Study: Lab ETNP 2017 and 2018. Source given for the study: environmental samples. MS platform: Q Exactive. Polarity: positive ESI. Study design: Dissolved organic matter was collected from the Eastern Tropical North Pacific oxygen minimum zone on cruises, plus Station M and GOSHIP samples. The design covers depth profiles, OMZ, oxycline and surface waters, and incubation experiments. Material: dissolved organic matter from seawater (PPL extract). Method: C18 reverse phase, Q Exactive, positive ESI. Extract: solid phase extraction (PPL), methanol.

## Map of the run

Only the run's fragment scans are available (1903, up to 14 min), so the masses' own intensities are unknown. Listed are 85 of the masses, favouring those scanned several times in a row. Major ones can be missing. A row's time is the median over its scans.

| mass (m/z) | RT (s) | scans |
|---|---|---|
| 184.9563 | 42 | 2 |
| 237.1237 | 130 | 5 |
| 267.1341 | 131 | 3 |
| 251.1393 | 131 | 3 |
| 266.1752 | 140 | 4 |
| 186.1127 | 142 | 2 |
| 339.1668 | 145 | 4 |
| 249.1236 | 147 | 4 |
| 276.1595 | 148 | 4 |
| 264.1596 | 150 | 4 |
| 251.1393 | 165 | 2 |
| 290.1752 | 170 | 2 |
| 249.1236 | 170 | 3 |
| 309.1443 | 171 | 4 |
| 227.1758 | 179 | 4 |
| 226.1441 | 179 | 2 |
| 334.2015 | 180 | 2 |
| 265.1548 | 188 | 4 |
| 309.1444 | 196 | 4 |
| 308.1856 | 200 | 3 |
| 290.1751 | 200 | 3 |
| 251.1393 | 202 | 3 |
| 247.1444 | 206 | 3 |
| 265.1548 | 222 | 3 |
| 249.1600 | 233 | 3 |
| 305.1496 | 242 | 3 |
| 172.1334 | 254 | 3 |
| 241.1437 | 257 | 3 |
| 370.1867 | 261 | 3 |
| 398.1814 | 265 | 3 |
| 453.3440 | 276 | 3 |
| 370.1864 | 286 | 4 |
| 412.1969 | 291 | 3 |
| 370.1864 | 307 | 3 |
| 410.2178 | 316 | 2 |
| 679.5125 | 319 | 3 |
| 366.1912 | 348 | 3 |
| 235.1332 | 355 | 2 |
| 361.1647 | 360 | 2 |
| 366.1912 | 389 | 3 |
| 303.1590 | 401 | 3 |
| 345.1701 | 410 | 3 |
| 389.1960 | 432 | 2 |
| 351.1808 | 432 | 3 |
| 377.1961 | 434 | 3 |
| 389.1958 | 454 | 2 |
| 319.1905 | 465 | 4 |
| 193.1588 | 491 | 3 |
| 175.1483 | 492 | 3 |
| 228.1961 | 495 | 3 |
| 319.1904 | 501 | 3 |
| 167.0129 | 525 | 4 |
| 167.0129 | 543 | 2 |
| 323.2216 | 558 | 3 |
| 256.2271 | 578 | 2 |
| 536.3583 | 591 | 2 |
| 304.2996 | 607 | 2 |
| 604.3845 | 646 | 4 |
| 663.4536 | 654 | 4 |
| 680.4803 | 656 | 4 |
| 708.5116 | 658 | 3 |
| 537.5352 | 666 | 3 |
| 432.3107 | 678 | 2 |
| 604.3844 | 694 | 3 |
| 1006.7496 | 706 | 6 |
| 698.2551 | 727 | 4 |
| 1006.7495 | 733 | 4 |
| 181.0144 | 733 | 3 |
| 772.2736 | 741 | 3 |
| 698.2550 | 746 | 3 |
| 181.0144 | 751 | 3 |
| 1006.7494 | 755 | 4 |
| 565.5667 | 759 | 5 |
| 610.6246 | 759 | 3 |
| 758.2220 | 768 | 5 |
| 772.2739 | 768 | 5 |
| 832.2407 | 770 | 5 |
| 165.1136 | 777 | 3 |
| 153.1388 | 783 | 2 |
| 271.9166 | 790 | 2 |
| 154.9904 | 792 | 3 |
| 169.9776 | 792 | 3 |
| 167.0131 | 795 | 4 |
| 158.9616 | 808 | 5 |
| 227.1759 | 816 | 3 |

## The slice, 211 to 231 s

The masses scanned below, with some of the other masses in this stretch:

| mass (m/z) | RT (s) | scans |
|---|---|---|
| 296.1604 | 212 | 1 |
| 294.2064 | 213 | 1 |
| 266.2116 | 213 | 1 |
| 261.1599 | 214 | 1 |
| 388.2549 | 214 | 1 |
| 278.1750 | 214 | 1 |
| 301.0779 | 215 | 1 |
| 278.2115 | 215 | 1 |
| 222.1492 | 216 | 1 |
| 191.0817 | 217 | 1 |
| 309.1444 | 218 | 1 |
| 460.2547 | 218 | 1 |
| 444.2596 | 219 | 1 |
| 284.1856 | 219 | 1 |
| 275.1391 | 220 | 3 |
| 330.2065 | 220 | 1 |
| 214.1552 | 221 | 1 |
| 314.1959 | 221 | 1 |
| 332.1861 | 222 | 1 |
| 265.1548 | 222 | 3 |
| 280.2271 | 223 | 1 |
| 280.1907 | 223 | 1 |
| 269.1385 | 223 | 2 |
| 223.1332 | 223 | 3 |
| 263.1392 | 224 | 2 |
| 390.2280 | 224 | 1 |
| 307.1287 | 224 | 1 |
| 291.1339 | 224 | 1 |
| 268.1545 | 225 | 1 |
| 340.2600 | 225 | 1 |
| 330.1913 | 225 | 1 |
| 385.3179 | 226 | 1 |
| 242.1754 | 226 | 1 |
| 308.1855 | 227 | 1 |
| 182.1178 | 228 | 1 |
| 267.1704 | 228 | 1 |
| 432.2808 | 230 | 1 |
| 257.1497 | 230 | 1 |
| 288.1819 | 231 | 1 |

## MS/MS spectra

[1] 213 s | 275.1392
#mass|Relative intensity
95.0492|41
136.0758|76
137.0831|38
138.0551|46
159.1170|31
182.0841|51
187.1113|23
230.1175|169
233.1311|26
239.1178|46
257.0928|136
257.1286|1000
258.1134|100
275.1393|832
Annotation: Composition C15H19N2O3+; not identified further. Confidence 0.99.
Peaks:
  95.0492 = C6H7O+
  136.0758 = C8H10NO+
  138.0551 = C7H8NO2+
  230.1175 = C14H16NO2+
  239.1178 = C15H15N2O+
  257.1286 = C15H17N2O2+
  258.1134 = C15H16NO3+
  275.1393 = C15H19N2O3+ precursor

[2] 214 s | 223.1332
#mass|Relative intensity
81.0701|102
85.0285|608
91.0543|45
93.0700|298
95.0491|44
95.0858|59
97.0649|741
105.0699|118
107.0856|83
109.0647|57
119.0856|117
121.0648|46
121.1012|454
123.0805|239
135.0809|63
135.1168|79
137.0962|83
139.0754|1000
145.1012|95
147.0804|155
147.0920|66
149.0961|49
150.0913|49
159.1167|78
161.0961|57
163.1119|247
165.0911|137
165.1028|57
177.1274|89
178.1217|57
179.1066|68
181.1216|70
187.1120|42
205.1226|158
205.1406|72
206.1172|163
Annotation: Composition C13H19O3+; not identified further. Confidence 1.00.
Peaks:
  81.0701 = C6H9+
  85.0285 = C4H5O2+
  91.0543 = C7H7+
  93.0700 = C7H9+
  95.0491 = C6H7O+
  95.0858 = C7H11+
  97.0649 = C6H9O+
  105.0699 = C8H9+
  107.0856 = C8H11+
  109.0647 = C7H9O+
  119.0856 = C9H11+
  121.0648 = C8H9O+
  121.1012 = C9H13+
  123.0805 = C8H11O+
  135.0809 = C9H11O+
  135.1168 = C10H15+
  137.0962 = C9H13O+
  139.0754 = C8H11O2+
  145.1012 = C11H13+
  147.0804 = C10H11O+
  149.0961 = C10H13O+
  159.1167 = C12H15+
  161.0961 = C11H13O+
  163.1119 = C11H15O+
  165.0911 = C10H13O2+
  177.1274 = C12H17O+
  179.1066 = C11H15O2+
  181.1216 = C11H17O2+
  187.1120 = C13H15O+
  205.1226 = C13H17O2+

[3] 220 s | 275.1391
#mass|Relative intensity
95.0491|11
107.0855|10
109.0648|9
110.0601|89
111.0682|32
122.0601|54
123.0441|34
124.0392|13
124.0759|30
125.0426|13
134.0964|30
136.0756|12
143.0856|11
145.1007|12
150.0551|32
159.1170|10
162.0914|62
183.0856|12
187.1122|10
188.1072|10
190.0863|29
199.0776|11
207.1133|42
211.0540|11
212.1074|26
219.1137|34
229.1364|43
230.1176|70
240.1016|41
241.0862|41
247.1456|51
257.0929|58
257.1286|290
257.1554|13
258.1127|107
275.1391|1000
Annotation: Composition C15H19N2O3+; not identified further. Confidence 1.00.
Peaks:
  110.0601 = C6H8NO+
  122.0601 = C7H8NO+
  123.0441 = C7H7O2+
  124.0392 = C6H6NO2+
  124.0759 = C7H10NO+
  134.0964 = C9H12N+
  136.0756 = C8H10NO+
  150.0551 = C8H8NO2+
  162.0914 = C10H12NO+
  190.0863 = C11H12NO2+
  207.1133 = C11H15N2O2+
  212.1074 = C14H14NO+
  219.1137 = C12H15N2O2+
  230.1176 = C14H16NO2+
  240.1016 = C15H14NO2+
  257.1286 = C15H17N2O2+
  258.1127 = C15H16NO3+
  275.1391 = C15H19N2O3+ precursor

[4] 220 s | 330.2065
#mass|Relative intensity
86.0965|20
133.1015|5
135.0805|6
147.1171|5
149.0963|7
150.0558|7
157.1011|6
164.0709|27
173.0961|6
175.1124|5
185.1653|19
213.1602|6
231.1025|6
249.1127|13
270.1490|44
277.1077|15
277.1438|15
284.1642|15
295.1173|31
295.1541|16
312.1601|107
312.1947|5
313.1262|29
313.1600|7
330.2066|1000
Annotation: Tentative composition C20H28NO3+. A better scan would help confirm this.

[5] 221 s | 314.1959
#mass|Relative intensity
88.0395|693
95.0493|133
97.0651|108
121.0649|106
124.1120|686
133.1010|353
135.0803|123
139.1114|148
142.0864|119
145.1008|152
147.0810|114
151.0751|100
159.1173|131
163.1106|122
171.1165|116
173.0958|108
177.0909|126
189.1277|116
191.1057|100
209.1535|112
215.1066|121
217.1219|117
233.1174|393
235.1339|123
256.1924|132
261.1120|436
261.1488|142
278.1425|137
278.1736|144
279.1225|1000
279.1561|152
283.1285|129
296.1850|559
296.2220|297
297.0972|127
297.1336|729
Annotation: Tentative composition C16H28NO5+. Another ion of the same compound would help confirm this. Confidence 0.85.
Peaks:
  88.0395 = C3H6NO2+
  95.0493 = C6H7O+
  97.0651 = C6H9O+
  121.0649 = C8H9O+
  124.1120 = C8H14N+
  133.1010 = C10H13+
  135.0803 = C9H11O+
  139.1114 = C9H15O+
  142.0864 = C7H12NO2+
  145.1008 = C11H13+
  147.0810 = C10H11O+
  151.0751 = C9H11O2+
  159.1173 = C12H15+
  171.1165 = C13H15+
  189.1277 = C13H17O+
  209.1535 = C13H21O2+
  215.1066 = C14H15O2+
  217.1219 = C14H17O2+
  233.1174 = C14H17O3+
  235.1339 = C14H19O3+
  261.1488 = C16H21O3+
  296.1850 = C16H26NO4+

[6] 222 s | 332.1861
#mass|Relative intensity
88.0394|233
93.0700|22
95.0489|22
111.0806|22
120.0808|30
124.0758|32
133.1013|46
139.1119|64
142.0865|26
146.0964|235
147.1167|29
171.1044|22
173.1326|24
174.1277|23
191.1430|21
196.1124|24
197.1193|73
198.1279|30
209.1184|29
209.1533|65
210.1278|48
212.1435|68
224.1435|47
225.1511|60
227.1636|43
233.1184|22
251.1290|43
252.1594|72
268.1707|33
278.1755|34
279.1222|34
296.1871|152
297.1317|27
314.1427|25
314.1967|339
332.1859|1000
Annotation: Tentative composition C19H26NO4+. A better scan would help confirm this. Confidence 0.79.
Peaks:
  88.0394 = C3H6NO2+
  93.0700 = C7H9+
  95.0489 = C6H7O+
  111.0806 = C7H11O+
  120.0808 = C8H10N+
  124.0758 = C7H10NO+
  133.1013 = C10H13+
  139.1119 = C9H15O+
  142.0865 = C7H12NO2+
  146.0964 = C10H12N+
  147.1167 = C11H15+
  173.1326 = C13H17+
  174.1277 = C12H16N+
  191.1430 = C13H19O+
  196.1124 = C14H14N+
  197.1193 = C14H15N+•
  198.1279 = C14H16N+
  209.1533 = C13H21O2+
  210.1278 = C15H16N+
  212.1435 = C15H18N+
  224.1435 = C16H18N+
  225.1511 = C16H19N+•
  227.1636 = C13H23O3+
  251.1290 = C14H19O4+
  252.1594 = C14H22NO3+
  268.1707 = C18H22NO+
  278.1755 = C16H24NO3+
  332.1859 = C19H26NO4+ precursor

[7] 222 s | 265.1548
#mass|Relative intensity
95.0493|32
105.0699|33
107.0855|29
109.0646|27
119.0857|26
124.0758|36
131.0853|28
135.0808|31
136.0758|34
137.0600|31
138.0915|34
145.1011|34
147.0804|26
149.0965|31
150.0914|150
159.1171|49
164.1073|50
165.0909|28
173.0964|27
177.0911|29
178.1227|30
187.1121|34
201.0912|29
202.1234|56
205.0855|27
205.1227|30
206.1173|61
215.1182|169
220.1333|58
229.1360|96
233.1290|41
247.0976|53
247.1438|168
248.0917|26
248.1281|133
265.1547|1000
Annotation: Composition C14H21N2O3+; not identified further. Confidence 0.99.
Peaks:
  95.0493 = C6H7O+
  105.0699 = C8H9+
  107.0855 = C8H11+
  109.0646 = C7H9O+
  119.0857 = C9H11+
  124.0758 = C7H10NO+
  131.0853 = C10H11+
  135.0808 = C9H11O+
  136.0758 = C8H10NO+
  137.0600 = C8H9O2+
  138.0915 = C8H12NO+
  145.1011 = C11H13+
  147.0804 = C10H11O+
  149.0965 = C10H13O+
  150.0914 = C9H12NO+
  159.1171 = C12H15+
  164.1073 = C10H14NO+
  165.0909 = C10H13O2+
  173.0964 = C12H13O+
  177.0911 = C11H13O2+
  178.1227 = C11H16NO+
  187.1121 = C13H15O+
  201.0912 = C13H13O2+
  202.1234 = C13H16NO+
  205.0855 = C12H13O3+
  205.1227 = C13H17O2+
  206.1173 = C12H16NO2+
  215.1182 = C13H15N2O+
  220.1333 = C13H18NO2+
  233.1290 = C13H17N2O2+
  247.1438 = C14H19N2O2+
  248.1281 = C14H18NO3+
  265.1547 = C14H21N2O3+ precursor

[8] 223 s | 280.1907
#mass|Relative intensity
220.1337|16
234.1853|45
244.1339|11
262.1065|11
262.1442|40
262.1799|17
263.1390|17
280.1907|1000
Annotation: Composition C16H26NO3+; not identified further. Confidence 0.92.
Peaks:
  220.1337 = C13H18NO2+
  234.1853 = C15H24NO+
  262.1799 = C16H24NO2+
  280.1907 = C16H26NO3+ precursor

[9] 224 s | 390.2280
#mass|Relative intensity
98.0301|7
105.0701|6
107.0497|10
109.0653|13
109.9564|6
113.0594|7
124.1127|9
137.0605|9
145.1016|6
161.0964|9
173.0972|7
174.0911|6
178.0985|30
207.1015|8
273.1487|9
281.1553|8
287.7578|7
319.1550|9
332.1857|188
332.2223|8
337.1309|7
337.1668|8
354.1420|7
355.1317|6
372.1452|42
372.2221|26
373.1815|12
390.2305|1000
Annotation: Small ions: 109.0653 C7H9O+, 107.0497 C7H7O+. Tentative formulas, best first: C22H32NO5+, score 0.37.

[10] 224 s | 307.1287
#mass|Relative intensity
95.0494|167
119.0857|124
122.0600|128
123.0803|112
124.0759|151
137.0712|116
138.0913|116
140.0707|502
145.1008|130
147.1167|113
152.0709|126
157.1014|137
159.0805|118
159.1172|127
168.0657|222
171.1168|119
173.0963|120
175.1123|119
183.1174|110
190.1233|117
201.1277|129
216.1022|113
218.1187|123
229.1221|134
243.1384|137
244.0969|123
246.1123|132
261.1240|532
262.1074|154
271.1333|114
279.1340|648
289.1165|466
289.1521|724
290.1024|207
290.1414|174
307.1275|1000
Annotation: Tentative composition C15H19N2O5+. Confidence 0.72.
Peaks:
  95.0494 = C6H7O+
  119.0857 = C9H11+
  122.0600 = C7H8NO+
  123.0803 = C8H11O+
  124.0759 = C7H10NO+
  137.0712 = C7H9N2O+
  138.0913 = C8H12NO+
  140.0707 = C7H10NO2+
  145.1008 = C11H13+
  147.1167 = C11H15+
  152.0709 = C8H10NO2+
  157.1014 = C12H13+
  159.0805 = C11H11O+
  159.1172 = C12H15+
  168.0657 = C8H10NO3+
  171.1168 = C13H15+
  173.0963 = C12H13O+
  175.1123 = C12H15O+
  183.1174 = C14H15+
  190.1233 = C12H16NO+
  201.1277 = C14H17O+
  216.1022 = C13H14NO2+
  244.0969 = C14H14NO3+
  246.1123 = C14H16NO3+
  261.1240 = C14H17N2O3+
  262.1074 = C14H16NO4+
  279.1340 = C14H19N2O4+
  290.1024 = C15H16NO5+
  307.1275 = C15H19N2O5+ precursor

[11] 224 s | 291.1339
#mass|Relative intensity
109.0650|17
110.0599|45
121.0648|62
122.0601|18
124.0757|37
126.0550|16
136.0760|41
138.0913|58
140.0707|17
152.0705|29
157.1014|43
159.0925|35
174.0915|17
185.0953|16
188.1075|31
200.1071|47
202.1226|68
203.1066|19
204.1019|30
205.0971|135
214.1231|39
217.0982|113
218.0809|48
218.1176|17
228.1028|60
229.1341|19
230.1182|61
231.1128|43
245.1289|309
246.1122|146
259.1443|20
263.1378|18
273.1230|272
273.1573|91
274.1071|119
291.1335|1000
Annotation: Composition C15H19N2O4+; not identified further. Confidence 0.99.
Peaks:
  109.0650 = C7H9O+
  110.0599 = C6H8NO+
  121.0648 = C8H9O+
  122.0601 = C7H8NO+
  124.0757 = C7H10NO+
  126.0550 = C6H8NO2+
  136.0760 = C8H10NO+
  138.0913 = C8H12NO+
  140.0707 = C7H10NO2+
  152.0705 = C8H10NO2+
  157.1014 = C12H13+
  159.0925 = C10H11N2+
  174.0915 = C11H12NO+
  185.0953 = C13H13O+
  188.1075 = C12H14NO+
  200.1071 = C13H14NO+
  202.1226 = C13H16NO+
  203.1066 = C13H15O2+
  204.1019 = C12H14NO2+
  205.0971 = C11H13N2O2+
  214.1231 = C14H16NO+
  218.0809 = C12H12NO3+
  218.1176 = C13H16NO2+
  228.1028 = C14H14NO2+
  229.1341 = C14H17N2O+
  230.1182 = C14H16NO2+
  231.1128 = C13H15N2O2+
  245.1289 = C14H17N2O2+
  246.1122 = C14H16NO3+
  263.1378 = C14H19N2O3+
  273.1230 = C15H17N2O3+
  274.1071 = C15H16NO4+
  291.1335 = C15H19N2O4+ precursor

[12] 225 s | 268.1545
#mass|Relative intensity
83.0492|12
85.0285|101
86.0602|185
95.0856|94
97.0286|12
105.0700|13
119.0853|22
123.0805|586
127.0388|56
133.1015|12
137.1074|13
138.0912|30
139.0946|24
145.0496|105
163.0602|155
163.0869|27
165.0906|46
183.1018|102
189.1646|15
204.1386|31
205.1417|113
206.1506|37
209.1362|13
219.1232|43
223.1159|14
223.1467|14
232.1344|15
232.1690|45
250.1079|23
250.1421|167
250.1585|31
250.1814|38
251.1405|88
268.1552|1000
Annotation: Composition C14H22NO4+; not identified further. Confidence 0.99.
Peaks:
  85.0285 = C4H5O2+
  86.0602 = C4H8NO+
  95.0856 = C7H11+
  123.0805 = C8H11O+
  127.0388 = C6H7O3+
  138.0912 = C8H12NO+
  145.0496 = C6H9O4+
  165.0906 = C10H13O2+
  183.1018 = C10H15O3+
  204.1386 = C13H18NO+
  268.1552 = C14H22NO4+ precursor

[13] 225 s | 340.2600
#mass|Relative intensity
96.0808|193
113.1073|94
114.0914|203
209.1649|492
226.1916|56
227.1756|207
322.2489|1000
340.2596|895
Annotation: Composition C18H34N3O3+; not identified further. Confidence 0.99. Class: Lactams.
Peaks:
  96.0808 = C6H10N+
  113.1073 = C6H13N2+
  114.0914 = C6H12NO+
  209.1649 = C12H21N2O+
  226.1916 = C12H24N3O+
  227.1756 = C12H23N2O2+
  322.2489 = C18H32N3O2+
  340.2596 = C18H34N3O3+ precursor

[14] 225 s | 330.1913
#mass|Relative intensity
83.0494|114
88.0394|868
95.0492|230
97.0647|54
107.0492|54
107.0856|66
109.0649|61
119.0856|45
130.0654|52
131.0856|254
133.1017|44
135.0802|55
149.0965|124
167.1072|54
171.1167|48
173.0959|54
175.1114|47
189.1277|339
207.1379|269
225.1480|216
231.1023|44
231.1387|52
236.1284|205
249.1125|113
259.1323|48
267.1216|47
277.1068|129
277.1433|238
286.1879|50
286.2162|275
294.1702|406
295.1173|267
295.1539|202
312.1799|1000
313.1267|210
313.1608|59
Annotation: Likely formula C16H27NO6 ([M+H]+, ion C16H28NO6+). Confidence 0.84.
Peaks:
  83.0494 = C5H7O+
  88.0394 = C3H6NO2+
  95.0492 = C6H7O+
  97.0647 = C6H9O+
  107.0492 = C7H7O+
  107.0856 = C8H11+
  109.0649 = C7H9O+
  119.0856 = C9H11+
  130.0654 = C9H8N+
  131.0856 = C10H11+
  133.1017 = C10H13+
  135.0802 = C9H11O+
  149.0965 = C10H13O+
  167.1072 = C10H15O2+
  171.1167 = C13H15+
  173.0959 = C12H13O+
  175.1114 = C12H15O+
  189.1277 = C13H17O+
  207.1379 = C13H19O2+
  225.1480 = C13H21O3+
  231.1023 = C14H15O3+
  231.1387 = C15H19O2+
  236.1284 = C13H18NO3+
  249.1125 = C14H17O4+
  259.1323 = C16H19O3+
  267.1216 = C14H19O5+
  277.1433 = C16H21O4+
  294.1702 = C16H24NO4+
  295.1539 = C16H23O5+
  312.1799 = C16H26NO5+

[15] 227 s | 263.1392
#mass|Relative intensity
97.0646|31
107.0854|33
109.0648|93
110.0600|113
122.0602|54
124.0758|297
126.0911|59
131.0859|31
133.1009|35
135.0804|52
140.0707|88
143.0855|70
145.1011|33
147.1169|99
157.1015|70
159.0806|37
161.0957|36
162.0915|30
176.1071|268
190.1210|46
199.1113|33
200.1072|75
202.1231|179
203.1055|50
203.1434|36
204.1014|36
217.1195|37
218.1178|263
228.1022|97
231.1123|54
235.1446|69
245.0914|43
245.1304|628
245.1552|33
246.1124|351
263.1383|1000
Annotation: Composition C14H19N2O3+; not identified further. Confidence 0.99.
Peaks:
  97.0646 = C6H9O+
  107.0854 = C8H11+
  109.0648 = C7H9O+
  110.0600 = C6H8NO+
  122.0602 = C7H8NO+
  124.0758 = C7H10NO+
  126.0911 = C7H12NO+
  131.0859 = C10H11+
  133.1009 = C10H13+
  135.0804 = C9H11O+
  140.0707 = C7H10NO2+
  143.0855 = C11H11+
  145.1011 = C11H13+
  147.1169 = C11H15+
  157.1015 = C12H13+
  159.0806 = C11H11O+
  161.0957 = C11H13O+
  162.0915 = C10H12NO+
  176.1071 = C11H14NO+
  200.1072 = C13H14NO+
  202.1231 = C13H16NO+
  204.1014 = C12H14NO2+
  218.1178 = C13H16NO2+
  228.1022 = C14H14NO2+
  231.1123 = C13H15N2O2+
  235.1446 = C13H19N2O2+
  246.1124 = C14H16NO3+
  263.1383 = C14H19N2O3+ precursor

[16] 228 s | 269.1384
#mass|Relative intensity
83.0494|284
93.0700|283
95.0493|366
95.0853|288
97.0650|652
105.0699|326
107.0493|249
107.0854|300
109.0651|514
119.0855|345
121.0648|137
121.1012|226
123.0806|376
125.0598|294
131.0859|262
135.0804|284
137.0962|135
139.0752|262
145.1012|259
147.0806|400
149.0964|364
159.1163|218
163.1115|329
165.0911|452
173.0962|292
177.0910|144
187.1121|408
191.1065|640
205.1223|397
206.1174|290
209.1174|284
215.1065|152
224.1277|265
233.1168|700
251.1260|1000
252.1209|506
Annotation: Mass differences fit 2 H2O to 233.1168, CH2O2 + H2O to 205.1223, C6H10O4 to 123.0806, C6H10O5 to 107.0854. Small ions: 159.1163 C12H15+, 149.0964 C10H13O+, 145.1012 C11H13+, 137.0962 C9H13O+, 135.0804 C9H11O+, 131.0859 C10H11+, 125.0598 C7H9O2+, 123.0806 C8H11O+, 121.1012 C9H13+, 121.0648 C8H9O+, 119.0855 C9H11+, 109.0651 C7H9O+, 107.0854 C8H11+, 107.0493 C7H7O+, 105.0699 C8H9+, 97.0650 C6H9O+, 95.0853 C7H11+, 95.0493 C6H7O+, 93.0700 C7H9+, 83.0494 C5H7O+.

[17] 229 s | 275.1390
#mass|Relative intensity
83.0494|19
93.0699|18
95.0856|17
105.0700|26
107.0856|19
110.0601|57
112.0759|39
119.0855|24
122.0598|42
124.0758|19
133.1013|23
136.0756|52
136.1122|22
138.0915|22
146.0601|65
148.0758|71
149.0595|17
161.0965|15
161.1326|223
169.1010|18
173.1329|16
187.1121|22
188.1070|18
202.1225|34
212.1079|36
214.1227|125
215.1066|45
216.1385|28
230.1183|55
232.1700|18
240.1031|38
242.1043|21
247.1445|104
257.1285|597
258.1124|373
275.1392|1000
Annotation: Composition C15H19N2O3+; not identified further. Confidence 0.99.
Peaks:
  105.0700 = C8H9+
  110.0601 = C6H8NO+
  112.0759 = C6H10NO+
  119.0855 = C9H11+
  122.0598 = C7H8NO+
  136.0756 = C8H10NO+
  146.0601 = C9H8NO+
  148.0758 = C9H10NO+
  161.1326 = C12H17+
  202.1225 = C13H16NO+
  212.1079 = C14H14NO+
  214.1227 = C14H16NO+
  215.1066 = C14H15O2+
  216.1385 = C14H18NO+
  230.1183 = C14H16NO2+
  247.1445 = C14H19N2O2+
  257.1285 = C15H17N2O2+
  258.1124 = C15H16NO3+
  275.1392 = C15H19N2O3+ precursor

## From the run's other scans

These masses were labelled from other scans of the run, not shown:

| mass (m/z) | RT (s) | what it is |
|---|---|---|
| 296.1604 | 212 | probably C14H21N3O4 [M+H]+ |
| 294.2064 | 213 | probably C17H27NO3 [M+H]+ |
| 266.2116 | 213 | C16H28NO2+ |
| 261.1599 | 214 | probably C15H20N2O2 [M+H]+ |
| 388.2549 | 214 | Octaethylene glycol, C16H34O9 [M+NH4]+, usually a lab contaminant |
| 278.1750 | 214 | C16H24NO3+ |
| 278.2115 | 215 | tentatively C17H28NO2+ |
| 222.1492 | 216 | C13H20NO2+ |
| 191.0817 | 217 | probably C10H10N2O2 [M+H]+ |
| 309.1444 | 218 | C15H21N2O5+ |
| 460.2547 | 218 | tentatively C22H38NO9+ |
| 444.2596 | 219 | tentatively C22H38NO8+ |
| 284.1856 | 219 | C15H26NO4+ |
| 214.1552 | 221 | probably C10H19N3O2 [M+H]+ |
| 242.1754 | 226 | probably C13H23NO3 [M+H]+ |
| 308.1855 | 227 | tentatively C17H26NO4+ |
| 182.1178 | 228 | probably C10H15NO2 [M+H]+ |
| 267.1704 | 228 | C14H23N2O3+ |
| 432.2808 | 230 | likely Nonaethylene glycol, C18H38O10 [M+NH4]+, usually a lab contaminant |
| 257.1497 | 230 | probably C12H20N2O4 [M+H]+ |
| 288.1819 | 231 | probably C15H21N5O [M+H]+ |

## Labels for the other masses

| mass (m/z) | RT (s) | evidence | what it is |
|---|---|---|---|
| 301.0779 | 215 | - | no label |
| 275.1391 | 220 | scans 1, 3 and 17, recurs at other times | C15H19N2O3+ (perhaps background, or a peak's tail) |
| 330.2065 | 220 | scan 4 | tentatively C20H28NO3+ |
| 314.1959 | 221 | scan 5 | tentatively C16H28NO5+ |
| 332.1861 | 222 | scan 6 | tentatively C19H26NO4+ |
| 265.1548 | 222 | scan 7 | C14H21N2O3+ |
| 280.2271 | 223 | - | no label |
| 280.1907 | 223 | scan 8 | C16H26NO3+ |
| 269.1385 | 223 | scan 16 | no label |
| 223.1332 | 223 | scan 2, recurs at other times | C13H19O3+ (perhaps background, or a peak's tail) |
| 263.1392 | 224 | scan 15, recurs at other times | C14H19N2O3+ (perhaps background, or a peak's tail) |
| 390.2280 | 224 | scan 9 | no label |
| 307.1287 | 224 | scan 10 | tentatively C15H19N2O5+ |
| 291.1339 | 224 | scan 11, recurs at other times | C15H19N2O4+ (perhaps background, or a peak's tail) |
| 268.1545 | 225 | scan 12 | C14H22NO4+ |
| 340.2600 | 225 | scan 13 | C18H34N3O3+ |
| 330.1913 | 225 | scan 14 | probably C16H27NO6 [M+H]+ |
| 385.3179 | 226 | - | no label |